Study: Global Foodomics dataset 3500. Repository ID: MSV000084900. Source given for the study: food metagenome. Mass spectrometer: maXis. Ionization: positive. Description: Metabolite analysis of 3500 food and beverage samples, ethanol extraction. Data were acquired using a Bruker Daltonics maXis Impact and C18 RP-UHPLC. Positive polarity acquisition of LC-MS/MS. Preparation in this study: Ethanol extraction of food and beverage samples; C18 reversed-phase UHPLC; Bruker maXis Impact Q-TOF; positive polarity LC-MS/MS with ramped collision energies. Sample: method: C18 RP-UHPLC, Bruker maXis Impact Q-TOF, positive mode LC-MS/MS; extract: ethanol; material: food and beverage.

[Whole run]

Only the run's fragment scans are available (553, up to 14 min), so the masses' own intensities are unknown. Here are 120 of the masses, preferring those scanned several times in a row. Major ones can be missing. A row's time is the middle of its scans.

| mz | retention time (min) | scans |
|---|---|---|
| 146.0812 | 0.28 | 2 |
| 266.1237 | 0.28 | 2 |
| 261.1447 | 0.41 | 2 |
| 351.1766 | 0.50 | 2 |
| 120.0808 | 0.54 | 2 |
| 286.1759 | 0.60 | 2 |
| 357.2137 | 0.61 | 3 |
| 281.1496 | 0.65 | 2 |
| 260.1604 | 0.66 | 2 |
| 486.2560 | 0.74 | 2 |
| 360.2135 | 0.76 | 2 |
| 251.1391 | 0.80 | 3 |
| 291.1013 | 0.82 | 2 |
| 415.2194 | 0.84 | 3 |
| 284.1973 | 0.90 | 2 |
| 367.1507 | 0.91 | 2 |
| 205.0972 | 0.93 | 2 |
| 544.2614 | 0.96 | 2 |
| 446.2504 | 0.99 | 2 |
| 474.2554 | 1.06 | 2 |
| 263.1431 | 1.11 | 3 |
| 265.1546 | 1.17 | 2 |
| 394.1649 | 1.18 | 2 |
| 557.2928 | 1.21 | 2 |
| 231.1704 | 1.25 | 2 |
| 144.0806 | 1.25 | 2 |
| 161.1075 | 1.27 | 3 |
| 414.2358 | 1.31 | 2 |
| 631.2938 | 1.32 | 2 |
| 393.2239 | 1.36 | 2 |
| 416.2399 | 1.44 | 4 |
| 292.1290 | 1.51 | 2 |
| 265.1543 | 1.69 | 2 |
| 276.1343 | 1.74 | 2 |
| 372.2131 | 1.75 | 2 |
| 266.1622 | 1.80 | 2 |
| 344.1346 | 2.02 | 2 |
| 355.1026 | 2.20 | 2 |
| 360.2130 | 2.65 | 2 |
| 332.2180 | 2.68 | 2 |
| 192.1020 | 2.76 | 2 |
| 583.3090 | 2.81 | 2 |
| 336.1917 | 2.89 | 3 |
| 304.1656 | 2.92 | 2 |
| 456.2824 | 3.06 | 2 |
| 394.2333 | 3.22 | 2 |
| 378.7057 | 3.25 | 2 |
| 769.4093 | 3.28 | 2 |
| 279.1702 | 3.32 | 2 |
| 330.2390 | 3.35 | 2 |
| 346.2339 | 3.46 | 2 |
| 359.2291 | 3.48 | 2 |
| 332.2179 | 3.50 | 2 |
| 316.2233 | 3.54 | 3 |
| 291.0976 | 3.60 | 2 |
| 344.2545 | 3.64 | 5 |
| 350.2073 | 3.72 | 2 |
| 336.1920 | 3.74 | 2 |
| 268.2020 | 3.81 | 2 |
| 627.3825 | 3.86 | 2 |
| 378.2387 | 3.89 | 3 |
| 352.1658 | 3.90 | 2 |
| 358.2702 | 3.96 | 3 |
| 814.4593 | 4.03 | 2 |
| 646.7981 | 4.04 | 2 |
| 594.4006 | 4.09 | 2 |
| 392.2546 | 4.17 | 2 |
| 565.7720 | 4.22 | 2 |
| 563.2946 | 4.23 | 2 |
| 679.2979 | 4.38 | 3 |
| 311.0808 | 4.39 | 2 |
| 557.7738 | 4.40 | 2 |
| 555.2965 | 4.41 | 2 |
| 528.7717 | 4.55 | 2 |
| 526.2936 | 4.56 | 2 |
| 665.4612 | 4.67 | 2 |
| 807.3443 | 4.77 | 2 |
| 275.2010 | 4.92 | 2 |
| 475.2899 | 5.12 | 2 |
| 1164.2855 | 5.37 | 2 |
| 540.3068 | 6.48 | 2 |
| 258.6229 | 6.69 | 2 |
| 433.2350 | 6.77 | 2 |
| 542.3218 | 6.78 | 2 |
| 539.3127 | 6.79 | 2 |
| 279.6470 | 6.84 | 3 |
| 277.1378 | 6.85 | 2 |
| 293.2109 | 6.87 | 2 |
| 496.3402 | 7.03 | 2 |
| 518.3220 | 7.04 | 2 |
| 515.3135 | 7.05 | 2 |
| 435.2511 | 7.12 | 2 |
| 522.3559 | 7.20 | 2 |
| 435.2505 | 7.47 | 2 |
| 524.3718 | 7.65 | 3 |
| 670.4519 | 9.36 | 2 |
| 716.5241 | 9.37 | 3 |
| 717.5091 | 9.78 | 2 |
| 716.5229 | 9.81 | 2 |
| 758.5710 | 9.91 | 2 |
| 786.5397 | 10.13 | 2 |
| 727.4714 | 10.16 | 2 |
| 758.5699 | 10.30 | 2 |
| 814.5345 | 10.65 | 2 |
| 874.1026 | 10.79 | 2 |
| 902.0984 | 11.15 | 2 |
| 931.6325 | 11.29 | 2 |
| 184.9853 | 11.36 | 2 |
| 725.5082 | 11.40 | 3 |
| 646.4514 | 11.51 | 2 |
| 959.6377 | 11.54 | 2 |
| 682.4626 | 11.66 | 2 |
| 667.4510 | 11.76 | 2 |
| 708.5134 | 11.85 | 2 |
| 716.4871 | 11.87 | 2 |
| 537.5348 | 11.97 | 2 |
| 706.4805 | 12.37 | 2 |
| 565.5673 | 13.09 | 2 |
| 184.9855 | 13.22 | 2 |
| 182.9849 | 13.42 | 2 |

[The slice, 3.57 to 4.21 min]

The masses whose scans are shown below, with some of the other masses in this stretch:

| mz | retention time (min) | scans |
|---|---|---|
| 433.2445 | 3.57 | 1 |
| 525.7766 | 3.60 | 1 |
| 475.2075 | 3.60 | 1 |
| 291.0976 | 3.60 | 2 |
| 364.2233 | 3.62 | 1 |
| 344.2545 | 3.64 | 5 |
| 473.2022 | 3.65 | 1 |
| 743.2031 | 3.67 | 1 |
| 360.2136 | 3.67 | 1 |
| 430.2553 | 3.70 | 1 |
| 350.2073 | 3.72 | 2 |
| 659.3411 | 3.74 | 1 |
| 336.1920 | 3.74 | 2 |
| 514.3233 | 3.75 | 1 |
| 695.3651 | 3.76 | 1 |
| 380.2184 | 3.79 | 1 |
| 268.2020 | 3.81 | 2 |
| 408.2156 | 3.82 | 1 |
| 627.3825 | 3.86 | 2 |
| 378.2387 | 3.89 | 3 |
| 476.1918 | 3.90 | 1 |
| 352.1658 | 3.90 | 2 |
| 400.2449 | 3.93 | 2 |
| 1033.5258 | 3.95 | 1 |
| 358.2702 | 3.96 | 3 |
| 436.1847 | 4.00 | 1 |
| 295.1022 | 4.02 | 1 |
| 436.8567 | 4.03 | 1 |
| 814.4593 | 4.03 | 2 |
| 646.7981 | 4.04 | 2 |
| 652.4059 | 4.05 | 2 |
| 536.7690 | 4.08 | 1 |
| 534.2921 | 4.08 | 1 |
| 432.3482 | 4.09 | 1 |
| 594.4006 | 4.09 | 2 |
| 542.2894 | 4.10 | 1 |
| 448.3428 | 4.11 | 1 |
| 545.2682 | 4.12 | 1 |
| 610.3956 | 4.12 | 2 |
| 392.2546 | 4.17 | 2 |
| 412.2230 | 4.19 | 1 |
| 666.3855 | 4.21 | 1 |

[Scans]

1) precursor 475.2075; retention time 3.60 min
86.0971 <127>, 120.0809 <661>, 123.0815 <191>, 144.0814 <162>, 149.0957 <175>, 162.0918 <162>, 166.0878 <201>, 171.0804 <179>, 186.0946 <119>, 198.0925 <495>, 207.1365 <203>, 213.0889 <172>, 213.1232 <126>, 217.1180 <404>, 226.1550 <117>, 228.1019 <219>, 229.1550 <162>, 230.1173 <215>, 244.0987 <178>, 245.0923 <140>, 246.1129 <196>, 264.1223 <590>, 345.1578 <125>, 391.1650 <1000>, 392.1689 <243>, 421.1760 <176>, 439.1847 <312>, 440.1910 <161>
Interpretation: Tentative composition C24H31N2O8+.
Peak assignments:
- 86.0971 C5H12N+
- 120.0809 C8H10N+
- 144.0814 C10H10N+
- 149.0957 C10H13O+
- 162.0918 C10H12NO+
- 171.0804 C12H11O+
- 213.1232 C10H17N2O3+
- 217.1180 C9H17N2O4+
- 228.1019 C14H14NO2+
- 229.1550 C11H21N2O3+
- 230.1173 C14H16NO2+
- 244.0987 C17H12N2+•
- 245.0923 C13H13N2O3+
- 246.1129 C14H16NO3+
- 264.1223 C14H18NO4+
- 345.1578 C19H23NO5+•
- 391.1650 C23H23N2O4+
- 421.1760 C24H25N2O5+ (3 H2O lost)
- 439.1847 C24H27N2O6+ (2 H2O lost)

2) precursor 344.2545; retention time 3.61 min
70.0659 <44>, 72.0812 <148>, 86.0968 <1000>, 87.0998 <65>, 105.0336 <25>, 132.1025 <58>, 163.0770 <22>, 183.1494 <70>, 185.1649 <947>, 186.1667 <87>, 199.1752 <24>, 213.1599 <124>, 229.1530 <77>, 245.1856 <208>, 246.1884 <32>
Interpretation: Likely formula C17H33N3O4 ([M+H]+, ion C17H34N3O4+). Likely class: Polypeptides.
Peak assignments:
- 70.0659 C4H8N+
- 72.0812 C4H10N+
- 86.0968 C5H12N+
- 132.1025 C6H14NO2+
- 183.1494 C10H19N2O+
- 185.1649 C10H21N2O+
- 213.1599 C11H21N2O2+
- 245.1856 C12H25N2O3+ (C5H9NO lost)
Candidates for C17H33N3O4 [M+H]+, with the chance of each:
- Val-Ile-Ile, CCC(C)C(NC(=O)C(NC(=O)C(N)C(C)C)C(C)CC)C(=O)O (6%)
- Val-Ile-Leu, CCC(C)C(NC(=O)C(N)C(C)C)C(=O)NC(CC(C)C)C(=O)O (4%)
- Val-Leu-Ile, CCC(C)C(NC(=O)C(CC(C)C)NC(=O)C(N)C(C)C)C(=O)O (3%)
- other (87%)

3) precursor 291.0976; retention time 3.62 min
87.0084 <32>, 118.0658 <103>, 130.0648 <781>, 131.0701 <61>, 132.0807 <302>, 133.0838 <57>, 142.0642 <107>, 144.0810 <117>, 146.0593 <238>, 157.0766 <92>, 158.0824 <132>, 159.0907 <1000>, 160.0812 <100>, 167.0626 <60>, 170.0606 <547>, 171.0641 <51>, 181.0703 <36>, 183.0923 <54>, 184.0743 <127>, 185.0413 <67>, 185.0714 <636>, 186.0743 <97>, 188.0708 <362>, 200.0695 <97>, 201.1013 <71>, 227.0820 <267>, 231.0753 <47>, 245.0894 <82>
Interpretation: Tentatively Malonyltryptophan, O=C(O)CC(=O)NC(Cc1c[nH]c2ccccc12)C(=O)O (C14H14N2O5, [M+H]+). Likely class: Carboxylic acids and derivatives.
Peak assignments:
- 118.0658 C8H8N+
- 130.0648 C9H8N+
- 132.0807 C9H10N+
- 142.0642 C10H8N+
- 144.0810 C10H10N+
- 146.0593 C9H8NO+
- 157.0766 C10H9N2+
- 159.0907 C10H11N2+
- 170.0606 C11H8NO+
- 183.0923 C12H11N2+
- 185.0714 C11H9N2O+
- 188.0708 C11H10NO2+
- 201.1013 C12H13N2O+ (C2H2O4 lost)
- 227.0820 C13H11N2O2+ (CH2O2 + H2O lost)
- 231.0753 C12H11N2O3+ (C2H4O2 lost)
Candidates for C14H14N2O5 [M+H]+, with the chance of each:
- Malonyltryptophan, O=C(O)CC(=O)NC(Cc1c[nH]c2ccccc12)C(=O)O (66%)
- other (34%)

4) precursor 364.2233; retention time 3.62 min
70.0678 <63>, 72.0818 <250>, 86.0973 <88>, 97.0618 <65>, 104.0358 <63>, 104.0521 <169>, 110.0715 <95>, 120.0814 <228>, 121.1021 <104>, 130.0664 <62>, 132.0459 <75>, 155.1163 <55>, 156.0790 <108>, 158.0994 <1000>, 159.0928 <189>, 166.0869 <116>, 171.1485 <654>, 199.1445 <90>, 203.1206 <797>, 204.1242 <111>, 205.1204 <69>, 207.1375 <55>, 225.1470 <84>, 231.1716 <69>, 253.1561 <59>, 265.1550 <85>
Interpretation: The ion is C19H30N3O4+. A better scan would help confirm this. Much of the strong signal is not assigned to this ion.

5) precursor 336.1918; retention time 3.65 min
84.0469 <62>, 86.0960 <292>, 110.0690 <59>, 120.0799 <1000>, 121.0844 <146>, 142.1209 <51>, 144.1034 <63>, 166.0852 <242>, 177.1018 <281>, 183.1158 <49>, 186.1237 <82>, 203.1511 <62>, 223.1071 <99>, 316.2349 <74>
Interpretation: Tentatively Gly-Leu-Phe, CC(C)CC(NC(=O)CN)C(=O)NC(Cc1ccccc1)C(=O)O or a related isomer (C17H25N3O4, [M+H]+). A better scan would help confirm this.
Peak assignments:
- 86.0960 C5H12N+
- 120.0799 C8H10N+
- 166.0852 C9H12NO2+
- 177.1018 C10H13N2O+
- 183.1158 C14H15+
- 186.1237 C8H16N3O2+
- 223.1071 C11H15N2O3+
Candidates for C17H25N3O4 [M+H]+, with the chance of each:
- Gly-Leu-Phe, CC(C)CC(NC(=O)CN)C(=O)NC(Cc1ccccc1)C(=O)O (26%)
- Gly-Ile-Phe, CCC(C)C(NC(=O)CN)C(=O)NC(Cc1ccccc1)C(=O)O (3%)
- other (71%)

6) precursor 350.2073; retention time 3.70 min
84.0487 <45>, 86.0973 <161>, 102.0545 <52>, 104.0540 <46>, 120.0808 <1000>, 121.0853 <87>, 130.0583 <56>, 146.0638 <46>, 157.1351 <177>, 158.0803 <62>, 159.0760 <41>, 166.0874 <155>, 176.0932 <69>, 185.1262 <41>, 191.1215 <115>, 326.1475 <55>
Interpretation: Tentatively Ala-Phe-Leu, CC(C)CC(NC(=O)C(Cc1ccccc1)NC(=O)C(C)N)C(=O)O or a related isomer (C18H27N3O4, [M+H]+). A better scan would help confirm this.
Peak assignments:
- 86.0973 C5H12N+
- 102.0545 C4H8NO2+
- 120.0808 C8H10N+
- 158.0803 C7H12NO3+
- 159.0760 C6H11N2O3+

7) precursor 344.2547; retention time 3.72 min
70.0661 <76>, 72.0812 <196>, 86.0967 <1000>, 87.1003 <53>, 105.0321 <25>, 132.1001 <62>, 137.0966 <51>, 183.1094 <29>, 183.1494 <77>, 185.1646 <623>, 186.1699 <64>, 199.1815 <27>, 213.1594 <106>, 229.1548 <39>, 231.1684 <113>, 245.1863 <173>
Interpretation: Likely formula C17H33N3O4 ([M+H]+, ion C17H34N3O4+). Likely class: Polypeptides.
Peak assignments:
- 72.0812 C4H10N+
- 86.0967 C5H12N+
- 137.0966 C9H13O+
- 183.1494 C10H19N2O+
- 185.1646 C10H21N2O+
- 213.1594 C11H21N2O2+
- 245.1863 C12H25N2O3+ (C5H9NO lost)
Candidates for C17H33N3O4 [M+H]+, with the chance of each:
- Val-Ile-Ile, CCC(C)C(NC(=O)C(NC(=O)C(N)C(C)C)C(C)CC)C(=O)O (6%)
- Val-Ile-Leu, CCC(C)C(NC(=O)C(N)C(C)C)C(=O)NC(CC(C)C)C(=O)O (4%)
- Val-Leu-Ile, CCC(C)C(NC(=O)C(CC(C)C)NC(=O)C(N)C(C)C)C(=O)O (3%)
- other (87%)

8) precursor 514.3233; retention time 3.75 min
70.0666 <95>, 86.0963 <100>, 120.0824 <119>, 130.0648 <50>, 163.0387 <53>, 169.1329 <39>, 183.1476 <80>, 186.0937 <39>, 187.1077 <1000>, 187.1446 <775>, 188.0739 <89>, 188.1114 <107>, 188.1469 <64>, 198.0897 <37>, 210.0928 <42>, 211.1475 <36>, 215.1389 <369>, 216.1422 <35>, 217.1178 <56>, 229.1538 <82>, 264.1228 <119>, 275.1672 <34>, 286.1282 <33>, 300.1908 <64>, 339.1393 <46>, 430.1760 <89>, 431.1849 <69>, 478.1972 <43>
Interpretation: Tentative composition C24H44N5O7+. This spectrum alone may not be enough to confirm it.
Peak assignments:
- 86.0963 C5H12N+
- 130.0648 C9H8N+
- 163.0387 C9H7O3+
- 187.1077 C8H15N2O3+
- 187.1446 C9H19N2O2+
- 215.1389 C10H19N2O3+
- 217.1178 C9H17N2O4+
- 229.1538 C11H21N2O3+
- 264.1228 C14H18NO4+
- 300.1908 C14H26N3O4+

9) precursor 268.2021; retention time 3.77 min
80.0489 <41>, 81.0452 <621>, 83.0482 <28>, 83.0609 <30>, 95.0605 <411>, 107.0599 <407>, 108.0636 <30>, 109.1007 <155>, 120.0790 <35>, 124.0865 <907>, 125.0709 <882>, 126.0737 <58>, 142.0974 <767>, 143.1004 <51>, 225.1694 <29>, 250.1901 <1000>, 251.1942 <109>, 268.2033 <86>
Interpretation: The ion is C14H26N3O2+. Likely class: Fatty Acyls.
Peak assignments:
- 80.0489 C5H6N+
- 81.0452 C4H5N2+
- 95.0605 C5H7N2+
- 107.0599 C6H7N2+
- 109.1007 C8H13+
- 124.0865 C6H10N3+
- 125.0709 C6H9N2O+
- 142.0974 C6H12N3O+
- 268.2033 C14H26N3O2+ precursor

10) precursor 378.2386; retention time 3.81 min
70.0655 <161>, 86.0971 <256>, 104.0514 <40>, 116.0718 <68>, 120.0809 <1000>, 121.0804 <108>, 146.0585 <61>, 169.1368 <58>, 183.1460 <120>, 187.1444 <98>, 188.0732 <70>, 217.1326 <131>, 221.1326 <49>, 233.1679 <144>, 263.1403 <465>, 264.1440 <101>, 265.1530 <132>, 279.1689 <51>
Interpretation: Tentative composition C20H32N3O4+.
Peak assignments:
- 70.0655 C4H8N+
- 86.0971 C5H12N+
- 120.0809 C8H10N+
- 187.1444 C9H19N2O2+
- 217.1326 C13H17N2O+
- 221.1326 C17H17+
Candidates for C20H31N3O4 [M+H]+, with the chance of each:
- Ile-Phe-Val, CCC(C)C(N)C(=O)NC(Cc1ccccc1)C(=O)NC(C(=O)O)C(C)C (6%)
- Leu-Phe-Val, CC(C)CC(N)C(=O)NC(Cc1ccccc1)C(=O)NC(C(=O)O)C(C)C (5%)
- other (89%)

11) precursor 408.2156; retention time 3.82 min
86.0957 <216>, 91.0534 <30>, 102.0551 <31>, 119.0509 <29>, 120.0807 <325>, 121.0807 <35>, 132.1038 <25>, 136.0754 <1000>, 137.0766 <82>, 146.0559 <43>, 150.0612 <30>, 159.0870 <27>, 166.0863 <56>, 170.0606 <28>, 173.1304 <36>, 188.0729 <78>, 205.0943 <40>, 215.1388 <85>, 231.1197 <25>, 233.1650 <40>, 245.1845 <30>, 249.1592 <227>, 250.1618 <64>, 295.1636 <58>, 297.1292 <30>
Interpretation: Small ions: 136.0754 C8H10NO+, 120.0807 C8H10N+. Possible markers: 136.0754 (tyrosine immonium), 120.0807 (phenylalanine immonium).

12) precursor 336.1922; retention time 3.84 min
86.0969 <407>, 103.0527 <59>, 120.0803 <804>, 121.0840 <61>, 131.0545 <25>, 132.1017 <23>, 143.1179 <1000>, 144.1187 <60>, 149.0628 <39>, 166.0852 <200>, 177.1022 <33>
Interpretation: Likely formula C17H25N3O4 ([M+H]+, ion C17H26N3O4+).
Peak assignments:
- 86.0969 C5H12N+
- 120.0803 C8H10N+
- 143.1179 C7H15N2O+
- 166.0852 C9H12NO2+
Candidates for C17H25N3O4 [M+H]+, with the chance of each:
- Gly-Ile-Phe, CCC(C)C(NC(=O)CN)C(=O)NC(Cc1ccccc1)C(=O)O (22%)
- Gly-Leu-Phe, CC(C)CC(NC(=O)CN)C(=O)NC(Cc1ccccc1)C(=O)O (19%)
- other (59%)

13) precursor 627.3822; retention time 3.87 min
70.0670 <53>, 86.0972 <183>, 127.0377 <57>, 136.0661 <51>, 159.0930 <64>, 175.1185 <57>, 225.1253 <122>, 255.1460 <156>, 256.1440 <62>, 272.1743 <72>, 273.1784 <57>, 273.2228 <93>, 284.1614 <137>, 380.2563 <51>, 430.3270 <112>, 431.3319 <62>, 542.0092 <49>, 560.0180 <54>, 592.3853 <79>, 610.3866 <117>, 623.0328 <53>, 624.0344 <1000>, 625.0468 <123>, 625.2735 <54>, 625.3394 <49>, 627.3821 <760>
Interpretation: Tentative composition C28H51N8O8+. A better scan would help confirm this.

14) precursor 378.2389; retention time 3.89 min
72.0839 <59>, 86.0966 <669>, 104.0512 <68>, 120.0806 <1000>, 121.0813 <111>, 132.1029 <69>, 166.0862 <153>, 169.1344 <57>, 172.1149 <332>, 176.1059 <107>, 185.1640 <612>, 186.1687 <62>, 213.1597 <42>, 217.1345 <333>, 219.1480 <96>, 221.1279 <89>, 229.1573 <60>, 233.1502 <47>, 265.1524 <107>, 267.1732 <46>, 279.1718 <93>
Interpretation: Tentatively Val-Leu-Phe, CC(C)CC(NC(=O)C(N)C(C)C)C(=O)NC(Cc1ccccc1)C(=O)O or a related isomer (C20H31N3O4, [M+H]+). Likely class: Polypeptides.
Peak assignments:
- 86.0966 C5H12N+
- 120.0806 C8H10N+
- 166.0862 C9H12NO2+
- 176.1059 C11H14NO+
- 185.1640 C10H21N2O+
- 213.1597 C11H21N2O2+
- 221.1279 C12H17N2O2+
- 233.1502 C10H21N2O4+

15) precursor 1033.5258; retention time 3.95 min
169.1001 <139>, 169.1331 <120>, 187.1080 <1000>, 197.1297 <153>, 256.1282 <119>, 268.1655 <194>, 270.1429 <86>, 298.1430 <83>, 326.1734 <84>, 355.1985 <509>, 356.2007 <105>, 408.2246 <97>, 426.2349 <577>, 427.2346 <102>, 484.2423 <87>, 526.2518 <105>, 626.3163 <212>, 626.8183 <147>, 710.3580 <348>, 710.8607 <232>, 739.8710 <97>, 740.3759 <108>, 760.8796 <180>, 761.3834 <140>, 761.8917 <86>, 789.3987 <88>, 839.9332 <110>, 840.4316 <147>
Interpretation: Tentative composition C50H81O22+. This ion alone may not settle the call.

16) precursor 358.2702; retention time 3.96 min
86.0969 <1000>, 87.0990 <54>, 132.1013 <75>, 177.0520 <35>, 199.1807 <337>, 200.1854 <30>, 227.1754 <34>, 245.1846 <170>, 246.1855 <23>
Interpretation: Likely formula C18H35N3O4 ([M+H]+, ion C18H36N3O4+).
Peak assignments:
- 86.0969 C5H12N+
- 132.1013 C6H14NO2+
- 199.1807 C11H23N2O+
Candidates for C18H35N3O4 [M+H]+, with the chance of each:
- Leu-leu-leu, CC(C)CC(N)C(=O)NC(CC(C)C)C(=O)NC(CC(C)C)C(=O)O (15%)
- Ile-Ile-Ile, CCC(C)C(N)C(=O)NC(C(=O)NC(C(=O)O)C(C)CC)C(C)CC (4%)
- other (81%)

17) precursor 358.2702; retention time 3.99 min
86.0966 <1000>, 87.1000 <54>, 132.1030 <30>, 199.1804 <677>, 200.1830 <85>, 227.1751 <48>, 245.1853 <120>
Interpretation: Likely formula C18H35N3O4 ([M+H]+, ion C18H36N3O4+).
Peak assignments:
- 86.0966 C5H12N+
- 199.1804 C11H23N2O+
- 227.1751 C12H23N2O2+
- 245.1853 C12H25N2O3+
Candidates for C18H35N3O4 [M+H]+, with the chance of each:
- Leu-leu-leu, CC(C)CC(N)C(=O)NC(CC(C)C)C(=O)NC(CC(C)C)C(=O)O (15%)
- Ile-Ile-Ile, CCC(C)C(N)C(=O)NC(C(=O)NC(C(=O)O)C(C)CC)C(C)CC (4%)
- other (81%)

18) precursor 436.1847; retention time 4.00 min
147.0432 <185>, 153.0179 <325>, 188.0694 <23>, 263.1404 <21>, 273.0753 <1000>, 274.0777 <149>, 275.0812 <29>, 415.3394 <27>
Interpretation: Tentative composition C22H27N3NaO5+. This ion alone may not settle the call.
Peak assignments:
- 147.0432 C9H7O2+
- 153.0179 C7H5O4+
- 273.0753 C15H13O5+

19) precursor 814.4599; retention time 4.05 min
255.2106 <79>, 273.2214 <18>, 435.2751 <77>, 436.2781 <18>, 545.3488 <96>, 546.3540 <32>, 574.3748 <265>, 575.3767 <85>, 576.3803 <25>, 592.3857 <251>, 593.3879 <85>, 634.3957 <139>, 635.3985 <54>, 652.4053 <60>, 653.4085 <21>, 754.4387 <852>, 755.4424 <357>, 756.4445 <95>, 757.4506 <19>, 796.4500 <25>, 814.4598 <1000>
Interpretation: Losses from the precursor: C2H4O2 to 754.4387, C6H12O6 to 634.3957.

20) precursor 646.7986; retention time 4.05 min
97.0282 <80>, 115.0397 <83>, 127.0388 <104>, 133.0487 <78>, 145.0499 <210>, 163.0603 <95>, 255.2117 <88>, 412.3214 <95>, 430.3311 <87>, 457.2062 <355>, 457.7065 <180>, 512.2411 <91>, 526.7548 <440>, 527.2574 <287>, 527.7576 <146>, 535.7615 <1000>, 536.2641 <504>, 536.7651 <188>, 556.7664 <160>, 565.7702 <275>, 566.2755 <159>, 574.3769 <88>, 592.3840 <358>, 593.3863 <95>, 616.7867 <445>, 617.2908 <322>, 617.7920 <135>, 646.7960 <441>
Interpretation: Losses from the precursor: CH2O to 616.7867. Small ions: 163.0603 C6H11O5+, 127.0388 C6H7O3+, 97.0282 C5H5O2+.

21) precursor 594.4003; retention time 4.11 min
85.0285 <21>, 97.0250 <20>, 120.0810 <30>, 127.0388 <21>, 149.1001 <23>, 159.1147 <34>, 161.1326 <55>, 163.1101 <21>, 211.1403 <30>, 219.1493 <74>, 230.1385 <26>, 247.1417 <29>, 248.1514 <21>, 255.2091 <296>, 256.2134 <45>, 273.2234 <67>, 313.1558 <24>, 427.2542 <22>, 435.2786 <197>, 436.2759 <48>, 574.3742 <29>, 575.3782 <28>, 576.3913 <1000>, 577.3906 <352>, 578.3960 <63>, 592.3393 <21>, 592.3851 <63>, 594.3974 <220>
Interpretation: Tentative composition C33H56NO8+. Likely class: Steroids and steroid derivatives. A better scan would help confirm this.
Peak assignments:
- 161.1326 C12H17+
- 576.3913 C33H54NO7+ (H2O lost)
- 594.3974 C33H56NO8+ precursor

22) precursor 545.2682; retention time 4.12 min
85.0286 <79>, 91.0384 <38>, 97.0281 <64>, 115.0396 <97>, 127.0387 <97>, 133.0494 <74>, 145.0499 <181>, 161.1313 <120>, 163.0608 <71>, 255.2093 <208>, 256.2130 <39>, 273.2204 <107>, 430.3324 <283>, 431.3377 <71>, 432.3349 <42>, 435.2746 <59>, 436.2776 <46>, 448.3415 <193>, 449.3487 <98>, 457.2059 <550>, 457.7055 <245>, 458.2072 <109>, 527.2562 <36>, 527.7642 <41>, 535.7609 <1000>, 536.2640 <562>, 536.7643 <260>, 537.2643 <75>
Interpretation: Small ions: 133.0494 C5H9O4+, 127.0387 C6H7O3+, 97.0281 C5H5O2+, 85.0286 C4H5O2+.

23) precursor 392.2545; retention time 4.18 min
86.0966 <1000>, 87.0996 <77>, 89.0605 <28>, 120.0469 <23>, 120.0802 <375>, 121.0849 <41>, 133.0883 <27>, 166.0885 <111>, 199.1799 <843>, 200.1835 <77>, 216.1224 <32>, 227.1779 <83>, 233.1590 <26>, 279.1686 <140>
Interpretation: Likely formula C21H33N3O4 ([M+H]+, ion C21H34N3O4+). Likely class: Polypeptides.
Peak assignments:
- 86.0966 C5H12N+
- 120.0802 C8H10N+
- 199.1799 C11H23N2O+
Candidates for C21H33N3O4 [M+H]+, with the chance of each:
- Leu-Leu-Phe, CC(C)CC(N)C(=O)NC(CC(C)C)C(=O)NC(Cc1ccccc1)C(=O)O (14%)
- Ile-Leu-Phe, CCC(C)C(N)C(=O)NC(CC(C)C)C(=O)NC(Cc1ccccc1)C(=O)O (5%)
- Ile-Ile-Phe, CCC(C)C(N)C(=O)NC(C(=O)NC(Cc1ccccc1)C(=O)O)C(C)CC (4%)
- Leu-Ile-Phe, CCC(C)C(NC(=O)C(N)CC(C)C)C(=O)NC(Cc1ccccc1)C(=O)O (3%)
- other (74%)

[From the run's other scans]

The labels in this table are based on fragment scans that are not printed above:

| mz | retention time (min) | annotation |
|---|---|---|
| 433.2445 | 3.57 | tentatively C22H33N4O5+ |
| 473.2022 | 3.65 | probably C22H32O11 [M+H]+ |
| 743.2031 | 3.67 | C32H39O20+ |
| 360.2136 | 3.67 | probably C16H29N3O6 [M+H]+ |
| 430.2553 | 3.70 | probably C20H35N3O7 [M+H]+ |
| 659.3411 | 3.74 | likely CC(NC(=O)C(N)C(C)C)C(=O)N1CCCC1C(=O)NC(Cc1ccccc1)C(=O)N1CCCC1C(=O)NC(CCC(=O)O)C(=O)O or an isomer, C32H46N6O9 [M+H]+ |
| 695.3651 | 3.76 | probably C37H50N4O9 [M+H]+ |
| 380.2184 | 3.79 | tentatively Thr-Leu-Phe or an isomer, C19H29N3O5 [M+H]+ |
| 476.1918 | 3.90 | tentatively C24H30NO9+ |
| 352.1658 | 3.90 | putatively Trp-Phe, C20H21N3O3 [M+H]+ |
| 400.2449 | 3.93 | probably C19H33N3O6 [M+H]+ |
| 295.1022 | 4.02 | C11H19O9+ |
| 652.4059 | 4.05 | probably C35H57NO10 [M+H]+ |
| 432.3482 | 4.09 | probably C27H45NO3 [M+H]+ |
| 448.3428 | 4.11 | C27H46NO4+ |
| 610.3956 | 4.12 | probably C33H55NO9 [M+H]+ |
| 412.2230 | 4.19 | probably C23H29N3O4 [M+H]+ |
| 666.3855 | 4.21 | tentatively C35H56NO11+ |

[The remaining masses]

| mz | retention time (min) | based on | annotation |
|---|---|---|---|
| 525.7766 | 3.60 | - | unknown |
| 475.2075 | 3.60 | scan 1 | tentatively C24H31N2O8+ |
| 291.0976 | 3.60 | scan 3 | tentatively Malonyltryptophan, C14H14N2O5 [M+H]+ |
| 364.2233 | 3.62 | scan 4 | probably C19H30N3O4+ (the spectrum may be mixed) |
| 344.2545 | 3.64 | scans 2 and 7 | probably C17H33N3O4 [M+H]+ |
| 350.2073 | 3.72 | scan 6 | tentatively Ala-Phe-Leu or an isomer, C18H27N3O4 [M+H]+ |
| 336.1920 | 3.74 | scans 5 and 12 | tentatively Gly-Leu-Phe or an isomer, C17H25N3O4 [M+H]+ |
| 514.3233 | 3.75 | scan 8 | tentatively C24H44N5O7+ |
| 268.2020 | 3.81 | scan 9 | C14H26N3O2+ |
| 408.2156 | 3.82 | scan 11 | unknown |
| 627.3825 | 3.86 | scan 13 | tentatively C28H51N8O8+ |
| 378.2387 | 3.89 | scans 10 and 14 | tentatively Val-Leu-Phe or an isomer, C20H31N3O4 [M+H]+ |
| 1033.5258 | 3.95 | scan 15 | tentatively C50H81O22+ |
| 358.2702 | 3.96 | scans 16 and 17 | probably C18H35N3O4 [M+H]+ |
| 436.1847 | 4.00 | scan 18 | tentatively C22H27N3NaO5+ |
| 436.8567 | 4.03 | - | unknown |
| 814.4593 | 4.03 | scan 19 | unknown |
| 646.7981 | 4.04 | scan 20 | unknown |
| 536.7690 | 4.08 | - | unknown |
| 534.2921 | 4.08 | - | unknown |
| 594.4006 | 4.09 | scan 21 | tentatively C33H56NO8+ |
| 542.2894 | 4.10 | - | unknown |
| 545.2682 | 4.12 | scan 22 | unknown |
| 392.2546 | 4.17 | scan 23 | probably C21H33N3O4 [M+H]+ |